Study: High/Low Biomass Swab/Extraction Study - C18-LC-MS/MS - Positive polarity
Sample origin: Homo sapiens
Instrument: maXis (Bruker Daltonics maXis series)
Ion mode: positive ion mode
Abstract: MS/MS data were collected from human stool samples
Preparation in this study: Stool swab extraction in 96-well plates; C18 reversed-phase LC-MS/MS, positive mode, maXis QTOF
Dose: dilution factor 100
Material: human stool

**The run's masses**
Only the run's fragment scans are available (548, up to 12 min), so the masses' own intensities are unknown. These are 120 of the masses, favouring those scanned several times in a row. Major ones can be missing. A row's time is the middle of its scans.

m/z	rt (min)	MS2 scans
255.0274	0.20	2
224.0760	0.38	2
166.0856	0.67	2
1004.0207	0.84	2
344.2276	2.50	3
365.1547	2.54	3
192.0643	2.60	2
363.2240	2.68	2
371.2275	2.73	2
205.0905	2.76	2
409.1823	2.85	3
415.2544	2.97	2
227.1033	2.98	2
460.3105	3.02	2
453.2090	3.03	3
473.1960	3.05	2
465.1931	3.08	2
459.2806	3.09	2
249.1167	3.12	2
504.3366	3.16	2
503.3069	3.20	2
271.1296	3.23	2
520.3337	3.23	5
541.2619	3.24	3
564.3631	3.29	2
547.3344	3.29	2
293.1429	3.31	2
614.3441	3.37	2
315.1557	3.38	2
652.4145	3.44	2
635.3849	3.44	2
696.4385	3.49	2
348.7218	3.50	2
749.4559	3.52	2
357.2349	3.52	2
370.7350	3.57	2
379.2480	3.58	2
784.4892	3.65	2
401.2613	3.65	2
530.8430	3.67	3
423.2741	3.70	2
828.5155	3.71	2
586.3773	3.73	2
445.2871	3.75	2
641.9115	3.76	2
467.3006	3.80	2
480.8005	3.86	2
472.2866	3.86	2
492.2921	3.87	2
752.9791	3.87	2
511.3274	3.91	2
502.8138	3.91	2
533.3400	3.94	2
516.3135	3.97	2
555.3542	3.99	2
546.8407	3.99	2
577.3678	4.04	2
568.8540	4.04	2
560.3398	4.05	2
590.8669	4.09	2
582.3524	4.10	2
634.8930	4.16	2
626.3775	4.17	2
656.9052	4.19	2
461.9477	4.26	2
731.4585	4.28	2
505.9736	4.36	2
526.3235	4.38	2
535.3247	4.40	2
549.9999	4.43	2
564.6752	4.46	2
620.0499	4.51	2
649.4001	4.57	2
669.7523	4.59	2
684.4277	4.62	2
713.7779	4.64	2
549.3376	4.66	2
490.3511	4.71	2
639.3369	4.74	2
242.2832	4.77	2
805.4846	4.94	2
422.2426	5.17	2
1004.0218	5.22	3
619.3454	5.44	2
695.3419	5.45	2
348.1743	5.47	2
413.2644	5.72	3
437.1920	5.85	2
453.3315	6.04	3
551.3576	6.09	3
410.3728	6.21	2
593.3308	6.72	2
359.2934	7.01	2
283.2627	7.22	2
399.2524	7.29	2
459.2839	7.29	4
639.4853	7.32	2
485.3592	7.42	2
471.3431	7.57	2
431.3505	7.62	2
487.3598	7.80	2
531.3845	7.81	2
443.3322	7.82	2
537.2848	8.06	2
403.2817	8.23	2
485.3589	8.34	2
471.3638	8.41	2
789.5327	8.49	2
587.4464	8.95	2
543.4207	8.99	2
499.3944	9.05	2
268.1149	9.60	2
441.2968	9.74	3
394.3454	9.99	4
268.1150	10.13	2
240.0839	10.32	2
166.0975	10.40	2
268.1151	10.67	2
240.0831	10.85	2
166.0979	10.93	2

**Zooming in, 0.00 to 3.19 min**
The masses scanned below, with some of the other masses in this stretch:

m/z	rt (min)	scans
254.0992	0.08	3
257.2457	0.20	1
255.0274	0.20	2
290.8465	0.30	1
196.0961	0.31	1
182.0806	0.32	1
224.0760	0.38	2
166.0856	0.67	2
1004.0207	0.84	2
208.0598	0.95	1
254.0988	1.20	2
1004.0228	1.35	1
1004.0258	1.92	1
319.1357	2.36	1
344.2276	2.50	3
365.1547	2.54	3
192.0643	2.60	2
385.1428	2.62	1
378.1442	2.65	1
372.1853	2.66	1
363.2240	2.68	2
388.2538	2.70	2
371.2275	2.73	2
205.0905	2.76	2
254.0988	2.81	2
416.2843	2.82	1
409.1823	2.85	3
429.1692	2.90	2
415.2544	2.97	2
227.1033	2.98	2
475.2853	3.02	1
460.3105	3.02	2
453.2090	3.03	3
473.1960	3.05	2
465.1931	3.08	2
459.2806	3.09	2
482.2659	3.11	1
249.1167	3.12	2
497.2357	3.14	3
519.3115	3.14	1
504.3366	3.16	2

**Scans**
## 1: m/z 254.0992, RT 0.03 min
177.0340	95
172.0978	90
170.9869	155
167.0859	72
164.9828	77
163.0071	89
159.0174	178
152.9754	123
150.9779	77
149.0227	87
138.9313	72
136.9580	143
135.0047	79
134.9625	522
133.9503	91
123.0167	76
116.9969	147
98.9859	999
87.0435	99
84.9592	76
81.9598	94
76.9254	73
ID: Low-mass fragments fit 87.0435 C4H7O2+. No confident formula. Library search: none.

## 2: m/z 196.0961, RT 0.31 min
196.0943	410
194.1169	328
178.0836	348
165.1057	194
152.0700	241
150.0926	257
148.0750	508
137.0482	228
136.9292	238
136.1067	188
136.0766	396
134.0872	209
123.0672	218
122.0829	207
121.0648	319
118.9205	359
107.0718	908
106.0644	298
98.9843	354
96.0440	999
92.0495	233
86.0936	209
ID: Best ion formula, uncertain: C10H14NO3+.

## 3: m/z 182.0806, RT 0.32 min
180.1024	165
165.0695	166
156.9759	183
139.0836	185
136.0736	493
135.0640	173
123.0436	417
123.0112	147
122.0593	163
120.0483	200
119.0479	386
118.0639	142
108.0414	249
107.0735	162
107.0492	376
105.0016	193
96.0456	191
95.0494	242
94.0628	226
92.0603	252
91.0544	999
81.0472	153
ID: Ion formula C9H12NO3+; adduct and structure open.

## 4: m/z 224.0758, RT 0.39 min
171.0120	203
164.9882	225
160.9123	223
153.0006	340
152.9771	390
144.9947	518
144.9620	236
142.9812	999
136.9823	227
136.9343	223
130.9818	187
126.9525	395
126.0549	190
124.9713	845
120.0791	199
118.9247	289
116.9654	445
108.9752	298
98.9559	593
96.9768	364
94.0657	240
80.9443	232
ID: Low-mass fragments fit 94.0657 C6H8N+. No confident formula. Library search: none.

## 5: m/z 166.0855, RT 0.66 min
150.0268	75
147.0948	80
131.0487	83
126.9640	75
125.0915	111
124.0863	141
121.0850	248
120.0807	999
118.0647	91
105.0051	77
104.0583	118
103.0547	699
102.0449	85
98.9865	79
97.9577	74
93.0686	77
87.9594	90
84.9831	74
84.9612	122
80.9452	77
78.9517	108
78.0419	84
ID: Likely formula C9H11NO2 ([M+H]+, ion C9H12NO2+). Confidence 0.87.
Annotated peaks:
- 93.0686: C7H9+ (C2H3NO2 lost)
- 103.0547: C8H7+ (CH5NO2 lost)
- 118.0647: C8H8N+ (CH4O2 lost)
- 120.0807: C8H10N+ (CH2O2 lost)
- 131.0487: C9H7O+ (H2O + NH3 lost)
Possible structures for C9H11NO2 [M+H]+ (probability):
- Phenylalanine, NC(Cc1ccccc1)C(=O)O (0.07)
- Atrolactamide, CC(O)(C(N)=O)c1ccccc1 (0.03)
- none of these (0.90)

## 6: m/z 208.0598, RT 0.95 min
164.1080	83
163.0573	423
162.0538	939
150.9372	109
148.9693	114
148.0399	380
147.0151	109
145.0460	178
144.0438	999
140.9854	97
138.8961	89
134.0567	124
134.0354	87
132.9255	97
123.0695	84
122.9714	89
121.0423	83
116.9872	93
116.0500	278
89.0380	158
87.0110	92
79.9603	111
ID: Best ion formula, uncertain: C10H10NO4+. Confidence 0.56.
Annotated peaks:
- 89.0380: C7H5+
- 116.0500: C8H6N+ (C2H4O4 lost)
- 144.0438: C9H6NO+ (CH2O2 + H2O lost)
- 148.0399: C8H6NO2+ (C2H4O2 lost)
- 162.0538: C9H8NO2+ (CH2O2 lost)

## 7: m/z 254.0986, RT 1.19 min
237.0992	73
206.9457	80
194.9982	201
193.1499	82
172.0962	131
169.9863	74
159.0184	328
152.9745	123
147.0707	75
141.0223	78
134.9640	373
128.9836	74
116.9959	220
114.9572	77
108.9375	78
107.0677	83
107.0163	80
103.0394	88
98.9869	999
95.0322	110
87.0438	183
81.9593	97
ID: Low-mass fragments fit 87.0438 C4H7O2+. No confident formula. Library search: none.

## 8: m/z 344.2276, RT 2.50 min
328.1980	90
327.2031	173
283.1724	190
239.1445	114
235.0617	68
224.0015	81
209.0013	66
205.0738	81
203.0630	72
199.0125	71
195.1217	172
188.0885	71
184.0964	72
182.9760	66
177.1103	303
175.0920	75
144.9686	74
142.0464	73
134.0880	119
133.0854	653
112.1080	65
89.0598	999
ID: Tentatively heptaethylene glycol, OCCOCCOCCOCCOCCOCCOCCO (C14H30O8, [M+NH4]+). Confidence 0.58. Likely class: Organooxygen compounds.
Annotated peaks:
- 89.0598: C4H9O2+
- 133.0854: C6H13O3+
- 184.0964: C9H14NO3+
- 195.1217: C8H19O5+
- 327.2031: C14H31O8+ (NH3 lost)
- 328.1980: C13H30NO8+ (CH4 lost)
Possible structures for C14H30O8 [M+NH4]+ (probability):
- heptaethylene glycol, OCCOCCOCCOCCOCCOCCOCCO (0.58)
- none of these (0.42)

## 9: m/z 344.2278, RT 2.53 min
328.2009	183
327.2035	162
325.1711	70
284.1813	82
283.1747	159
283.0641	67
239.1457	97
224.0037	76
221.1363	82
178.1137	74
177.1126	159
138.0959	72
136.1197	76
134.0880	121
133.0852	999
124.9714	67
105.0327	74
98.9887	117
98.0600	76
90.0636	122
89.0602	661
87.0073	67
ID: Tentatively heptaethylene glycol, OCCOCCOCCOCCOCCOCCOCCO (C14H30O8, [M+NH4]+). Confidence 0.58. Likely class: Organooxygen compounds.
Annotated peaks:
- 87.0073: C3H3O3+
- 89.0602: C4H9O2+
- 105.0327: C7H5O+
- 133.0852: C6H13O3+
- 283.1747: C12H27O7+ (C2H7NO lost)
- 327.2035: C14H31O8+ (NH3 lost)
Possible structures for C14H30O8 [M+NH4]+ (probability):
- heptaethylene glycol, OCCOCCOCCOCCOCCOCCOCCO (0.58)
- none of these (0.42)

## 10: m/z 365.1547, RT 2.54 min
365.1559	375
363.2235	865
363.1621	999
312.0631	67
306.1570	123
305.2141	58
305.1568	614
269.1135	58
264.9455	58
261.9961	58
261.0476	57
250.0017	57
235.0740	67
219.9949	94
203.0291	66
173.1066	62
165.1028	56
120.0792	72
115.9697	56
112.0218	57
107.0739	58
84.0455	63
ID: Elutes with scan 8, and together they fit one molecule, C14H30O8, as [M+NH4]+ there and [M+K]+ here. That would make the ion C14H30KO8+.

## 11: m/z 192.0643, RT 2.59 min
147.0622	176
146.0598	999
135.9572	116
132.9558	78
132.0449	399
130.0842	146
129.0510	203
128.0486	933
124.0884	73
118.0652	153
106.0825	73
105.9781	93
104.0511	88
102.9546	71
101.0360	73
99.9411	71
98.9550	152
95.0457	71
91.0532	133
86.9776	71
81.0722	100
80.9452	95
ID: Best ion formula, uncertain: C10H10NO3+. Confidence 0.72.
Annotated peaks:
- 91.0532: C7H7+
- 104.0511: C7H6N+ (C3H4O3 lost)
- 118.0652: C8H8N+ (C2H2O3 lost)
- 128.0486: C9H6N+ (CH2O2 + H2O lost)
- 132.0449: C8H6NO+ (C2H4O2 lost)
- 146.0598: C9H8NO+ (CH2O2 lost)

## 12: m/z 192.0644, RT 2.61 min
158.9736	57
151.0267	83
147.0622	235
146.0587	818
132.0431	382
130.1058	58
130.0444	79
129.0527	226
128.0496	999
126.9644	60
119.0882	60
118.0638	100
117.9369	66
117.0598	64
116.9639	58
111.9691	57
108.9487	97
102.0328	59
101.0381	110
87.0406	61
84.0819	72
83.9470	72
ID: Best ion formula, uncertain: C10H10NO3+. Confidence 0.84.
Annotated peaks:
- 101.0381: C8H5+ (C2H5NO3 lost)
- 102.0328: C7H4N+ (C3H6O3 lost)
- 118.0638: C8H8N+ (C2H2O3 lost)
- 128.0496: C9H6N+ (CH2O2 + H2O lost)
- 132.0431: C8H6NO+ (C2H4O2 lost)
- 146.0587: C9H8NO+ (CH2O2 lost)
Possible structures for C10H9NO3 [M+H]+ (probability):
- (2-oxo-2,3-dihydro-1H-indol-3-yl)acetic acid, O=C(O)CC1C(O)=Nc2ccccc21 (0.11)
- none of these (0.89)

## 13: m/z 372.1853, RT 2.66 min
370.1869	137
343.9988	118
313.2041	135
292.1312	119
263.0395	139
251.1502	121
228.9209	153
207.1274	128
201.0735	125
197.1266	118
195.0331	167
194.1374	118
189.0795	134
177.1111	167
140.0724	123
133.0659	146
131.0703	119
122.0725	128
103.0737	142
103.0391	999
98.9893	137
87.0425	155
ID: Low-mass fragments fit 103.0391 C4H7O3+. No confident formula. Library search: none.

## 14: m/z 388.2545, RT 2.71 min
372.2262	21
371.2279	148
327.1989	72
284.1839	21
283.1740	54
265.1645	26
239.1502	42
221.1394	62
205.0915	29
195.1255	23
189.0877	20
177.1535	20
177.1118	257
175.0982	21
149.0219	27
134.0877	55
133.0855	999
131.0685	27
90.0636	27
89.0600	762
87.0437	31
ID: Likely Octaethylene glycol, OCCOCCOCCOCCOCCOCCOCCOCCO (C16H34O9, [M+NH4]+). Confidence 0.87. Likely class: Organooxygen compounds.
Annotated peaks:
- 89.0600: C4H9O2+ (*CCOCCO)
- 133.0855: C6H13O3+ (*CCOCCOCCO)
- 239.1502: C10H23O6+ (*OCCOCCOCCOCCOCCO)
- 283.1740: C12H27O7+ (*OCCOCCOCCOCCOCCOCCO)
- 327.1989: C14H31O8+ (*OCCOCCOCCOCCOCCOCCOCCO)
- 371.2279: C16H35O9+ (NH3 lost)
Possible structures for C16H34O9 [M+NH4]+ (probability):
- Octaethylene glycol, OCCOCCOCCOCCOCCOCCOCCOCCO (0.87)
- none of these (0.13)

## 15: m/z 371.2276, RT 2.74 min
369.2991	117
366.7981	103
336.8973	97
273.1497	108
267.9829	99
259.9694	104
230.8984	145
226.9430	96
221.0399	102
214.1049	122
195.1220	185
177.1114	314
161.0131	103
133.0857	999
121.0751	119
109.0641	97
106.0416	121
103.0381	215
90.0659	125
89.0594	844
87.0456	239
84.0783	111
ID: Appears at about the same time as scan 14, and together they fit one molecule, C16H34O9, as [M+NH4]+ there and [M+H]+ here. That would make the ion C16H35O9+.
Annotated peaks:
- 87.0456: C4H7O2+
- 89.0594: C4H9O2+
- 103.0381: C4H7O3+
- 109.0641: C7H9O+
- 133.0857: C6H13O3+
- 195.1220: C8H19O5+

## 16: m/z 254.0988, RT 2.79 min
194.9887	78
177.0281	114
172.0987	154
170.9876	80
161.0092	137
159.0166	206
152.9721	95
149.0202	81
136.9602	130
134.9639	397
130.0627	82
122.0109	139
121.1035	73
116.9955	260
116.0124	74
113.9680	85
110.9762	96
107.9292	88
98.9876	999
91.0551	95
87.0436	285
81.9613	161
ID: Low-mass fragments fit 91.0551 C7H7+, 87.0436 C4H7O2+. No confident formula. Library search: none.

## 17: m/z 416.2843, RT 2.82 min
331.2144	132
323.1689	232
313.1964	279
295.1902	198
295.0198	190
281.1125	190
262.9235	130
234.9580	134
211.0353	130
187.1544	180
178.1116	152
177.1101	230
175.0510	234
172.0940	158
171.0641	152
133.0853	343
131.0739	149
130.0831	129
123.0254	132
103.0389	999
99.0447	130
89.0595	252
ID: Low-mass fragments fit 103.0389 C4H7O3+, 89.0595 C4H9O2+. Possible markers: 89.0595 (polyethylene glycol unit). No confident formula. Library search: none.

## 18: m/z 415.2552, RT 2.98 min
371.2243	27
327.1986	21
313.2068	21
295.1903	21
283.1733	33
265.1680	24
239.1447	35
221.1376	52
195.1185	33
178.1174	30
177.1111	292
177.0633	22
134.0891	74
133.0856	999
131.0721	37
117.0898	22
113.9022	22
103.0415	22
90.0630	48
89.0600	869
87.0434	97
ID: [M+H]+ of Nonaethylene glycol (C18H38O10); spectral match. OCCOCCOCCOCCOCCOCCOCCOCCOCCO. Class: Organic oxygen compounds > Organooxygen compounds.
Annotated peaks:
- 87.0434: C4H7O2+
- 89.0600: C4H9O2+ (*CCOCCO)
- 133.0856: C6H13O3+ (*CCOCCOCCO)
- 195.1185: C15H15+
- 221.1376: C10H21O5+ (*CCOCCOCCOCCOCCO)
- 283.1733: C12H27O7+ (*OCCOCCOCCOCCOCCOCCO)
- 327.1986: C14H31O8+ (*OCCOCCOCCOCCOCCOCCOCCO)

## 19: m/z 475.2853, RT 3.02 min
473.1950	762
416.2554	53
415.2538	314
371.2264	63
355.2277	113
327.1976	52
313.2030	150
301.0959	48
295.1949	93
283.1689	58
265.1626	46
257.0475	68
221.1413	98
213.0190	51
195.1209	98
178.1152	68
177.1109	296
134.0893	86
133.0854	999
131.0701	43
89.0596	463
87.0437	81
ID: Tentatively NC(=O)OCCOCCOCCOCCOCCOCCOCCOCCOCCO (C19H39NO11, [M+NH4]+). A better scan would help confirm this. Confidence 0.67.
Annotated peaks:
- 87.0437: C4H7O2+
- 89.0596: C4H9O2+
- 131.0701: C6H11O3+
- 133.0854: C6H13O3+
- 265.1626: C12H25O6+
- 313.2030: C17H29O5+
- 371.2264: C16H35O9+
- 415.2538: C18H39O10+ (CH4N2O lost)
Possible structures for C19H39NO11 [M+NH4]+ (probability):
- NC(=O)OCCOCCOCCOCCOCCOCCOCCOCCOCCO (0.67)
- none of these (0.33)

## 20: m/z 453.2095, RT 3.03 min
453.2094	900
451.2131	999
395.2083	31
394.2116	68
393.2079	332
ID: Appears at about the same time as scan 18, and together they fit one molecule, C18H38O10, as [M+H]+ there and [M+K]+ here. That would make the ion C18H38KO10+.

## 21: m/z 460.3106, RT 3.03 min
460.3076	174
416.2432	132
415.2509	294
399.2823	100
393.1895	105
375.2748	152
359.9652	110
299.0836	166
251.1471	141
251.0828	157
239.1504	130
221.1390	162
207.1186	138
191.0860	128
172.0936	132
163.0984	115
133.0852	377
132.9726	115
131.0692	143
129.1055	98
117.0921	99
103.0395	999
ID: Losses from the precursor: C2H7N to 415.2509. Tentative formulas, best first: C24H46NO5S+, score 0.30. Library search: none.

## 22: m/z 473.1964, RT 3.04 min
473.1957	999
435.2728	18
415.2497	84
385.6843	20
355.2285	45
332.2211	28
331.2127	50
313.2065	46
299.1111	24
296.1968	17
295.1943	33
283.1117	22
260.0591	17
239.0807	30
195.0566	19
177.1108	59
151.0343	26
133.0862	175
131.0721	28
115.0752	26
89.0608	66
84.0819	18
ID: Low-mass fragments fit 89.0608 C4H9O2+, 84.0819 C5H10N+. Possible markers: 89.0608 (polyethylene glycol unit). No confident formula. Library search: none.

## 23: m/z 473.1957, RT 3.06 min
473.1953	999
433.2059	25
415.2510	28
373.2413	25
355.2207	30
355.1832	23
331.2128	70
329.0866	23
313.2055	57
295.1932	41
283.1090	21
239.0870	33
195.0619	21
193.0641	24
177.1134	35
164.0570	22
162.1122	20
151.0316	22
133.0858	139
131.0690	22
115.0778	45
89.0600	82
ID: Low-mass fragments fit 89.0600 C4H9O2+. Possible markers: 89.0600 (polyethylene glycol unit). No confident formula. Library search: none.

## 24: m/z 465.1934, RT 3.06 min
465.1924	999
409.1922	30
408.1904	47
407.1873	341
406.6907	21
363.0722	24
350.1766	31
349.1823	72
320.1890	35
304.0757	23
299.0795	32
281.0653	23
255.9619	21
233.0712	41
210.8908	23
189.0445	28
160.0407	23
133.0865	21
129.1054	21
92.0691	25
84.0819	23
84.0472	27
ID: Low-mass fragments fit 84.0819 C5H10N+. No confident formula. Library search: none.

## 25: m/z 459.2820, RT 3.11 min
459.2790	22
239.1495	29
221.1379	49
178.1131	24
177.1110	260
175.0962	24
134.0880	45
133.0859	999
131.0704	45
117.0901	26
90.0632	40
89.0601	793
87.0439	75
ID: C20H42O11, [M+H]+: decaethylene glycol or an isomer (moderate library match). OCCOCCOCCOCCOCCOCCOCCOCCOCCOCCO. (Organic oxygen compounds > Organooxygen compounds).
Annotated peaks:
- 87.0439: C4H7O2+
- 89.0601: C4H9O2+
- 117.0901: C6H13O2+
- 131.0704: C6H11O3+
- 133.0859: C6H13O3+
- 175.0962: C8H15O4+
- 221.1379: C10H21O5+
- 239.1495: C10H23O6+
- 459.2790: precursor

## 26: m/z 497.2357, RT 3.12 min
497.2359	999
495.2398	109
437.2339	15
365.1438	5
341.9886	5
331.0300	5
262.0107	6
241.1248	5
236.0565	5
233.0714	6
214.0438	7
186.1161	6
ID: Comes out with scan 25, and the two masses fit one molecule, C20H42O11, as [M+H]+ there and [M+K]+ here. So this ion is probably C20H42KO11+.

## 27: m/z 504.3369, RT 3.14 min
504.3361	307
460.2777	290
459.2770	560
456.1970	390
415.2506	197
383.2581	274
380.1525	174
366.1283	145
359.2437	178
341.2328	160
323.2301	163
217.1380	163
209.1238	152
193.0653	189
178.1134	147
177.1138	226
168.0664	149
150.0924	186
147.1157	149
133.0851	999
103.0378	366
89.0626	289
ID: Losses from the precursor: C2H7N to 459.2770. Low-mass fragments fit 103.0378 C4H7O3+. No confident formula. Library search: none.

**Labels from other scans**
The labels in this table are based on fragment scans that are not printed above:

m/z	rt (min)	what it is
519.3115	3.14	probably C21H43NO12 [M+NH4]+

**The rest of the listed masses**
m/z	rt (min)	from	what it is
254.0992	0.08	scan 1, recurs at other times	unlabelled (perhaps background, or a peak's tail)
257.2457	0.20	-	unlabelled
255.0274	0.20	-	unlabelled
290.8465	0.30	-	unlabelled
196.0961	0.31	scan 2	tentatively C10H14NO3+
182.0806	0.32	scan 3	probably C9H12NO3+
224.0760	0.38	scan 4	unlabelled
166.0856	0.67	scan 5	probably C9H11NO2 [M+H]+
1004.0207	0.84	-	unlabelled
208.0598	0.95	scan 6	tentatively C10H10NO4+
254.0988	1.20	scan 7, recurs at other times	unlabelled (perhaps background, or a peak's tail)
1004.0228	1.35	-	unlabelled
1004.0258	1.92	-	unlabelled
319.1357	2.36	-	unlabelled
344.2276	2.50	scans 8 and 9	tentatively heptaethylene glycol, C14H30O8 [M+NH4]+, usually a lab contaminant
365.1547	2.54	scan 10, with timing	probably [M+K]+ of the molecule that gives 344.2276 (tentatively heptaethylene glycol), usually a lab contaminant
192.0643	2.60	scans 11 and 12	tentatively C10H10NO3+
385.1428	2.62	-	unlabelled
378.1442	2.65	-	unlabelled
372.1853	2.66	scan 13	unlabelled
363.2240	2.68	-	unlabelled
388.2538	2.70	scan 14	likely Octaethylene glycol, C16H34O9 [M+NH4]+, usually a lab contaminant
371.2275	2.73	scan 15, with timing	probably [M+H]+ of the molecule that gives 388.2538 (likely Octaethylene glycol), usually a lab contaminant
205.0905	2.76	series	probably an ethoxylated polymer, one of a series 44.026 Da apart in neutral mass
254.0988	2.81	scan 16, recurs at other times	unlabelled (perhaps background, or a peak's tail)
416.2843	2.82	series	probably an ethoxylated polymer, one of a series 44.026 Da apart in neutral mass
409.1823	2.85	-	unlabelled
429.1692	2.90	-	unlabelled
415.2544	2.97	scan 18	putatively Nonaethylene glycol, C18H38O10 [M+H]+, usually a lab contaminant
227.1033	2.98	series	probably an ethoxylated polymer, one of a series 44.026 Da apart in neutral mass
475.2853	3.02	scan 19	tentatively NC(=O)OCCOCCOCCOCCOCCOCCOCCOCCOCCO, C19H39NO11 [M+NH4]+, usually a lab contaminant
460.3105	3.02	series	probably an ethoxylated polymer, one of a series 44.026 Da apart in neutral mass
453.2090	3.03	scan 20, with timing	probably [M+K]+ of the molecule that gives 415.2544 (putatively Nonaethylene glycol), usually a lab contaminant
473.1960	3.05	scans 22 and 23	unlabelled
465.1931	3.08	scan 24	unlabelled
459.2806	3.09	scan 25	tentatively decaethylene glycol or an isomer, C20H42O11 [M+H]+, usually a lab contaminant
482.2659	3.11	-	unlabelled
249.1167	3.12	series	probably an ethoxylated polymer, one of a series 44.026 Da apart in neutral mass
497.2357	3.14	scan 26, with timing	probably [M+K]+ of the molecule that gives 459.2806 (tentatively decaethylene glycol or an isomer), usually a lab contaminant
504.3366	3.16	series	probably an ethoxylated polymer, one of a series 44.026 Da apart in neutral mass

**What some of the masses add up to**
- At 2.50 min, 2 masses probably come from one molecule, tentatively heptaethylene glycol (C14H30O8), usually a lab contaminant: 344.2276 [M+NH4]+ and 365.1547 [M+K]+.
- At 2.70 min, 2 masses probably come from one molecule, likely Octaethylene glycol (C16H34O9), usually a lab contaminant: 388.2538 [M+NH4]+ and 371.2275 [M+H]+.
- At 2.97 min, 2 masses probably come from one molecule, putatively Nonaethylene glycol (C18H38O10), usually a lab contaminant: 415.2544 [M+H]+ and 453.2090 [M+K]+.
- At 3.09 min, 2 masses probably come from one molecule, tentatively decaethylene glycol or an isomer (C20H42O11), usually a lab contaminant: 459.2806 [M+H]+ and 497.2357 [M+K]+.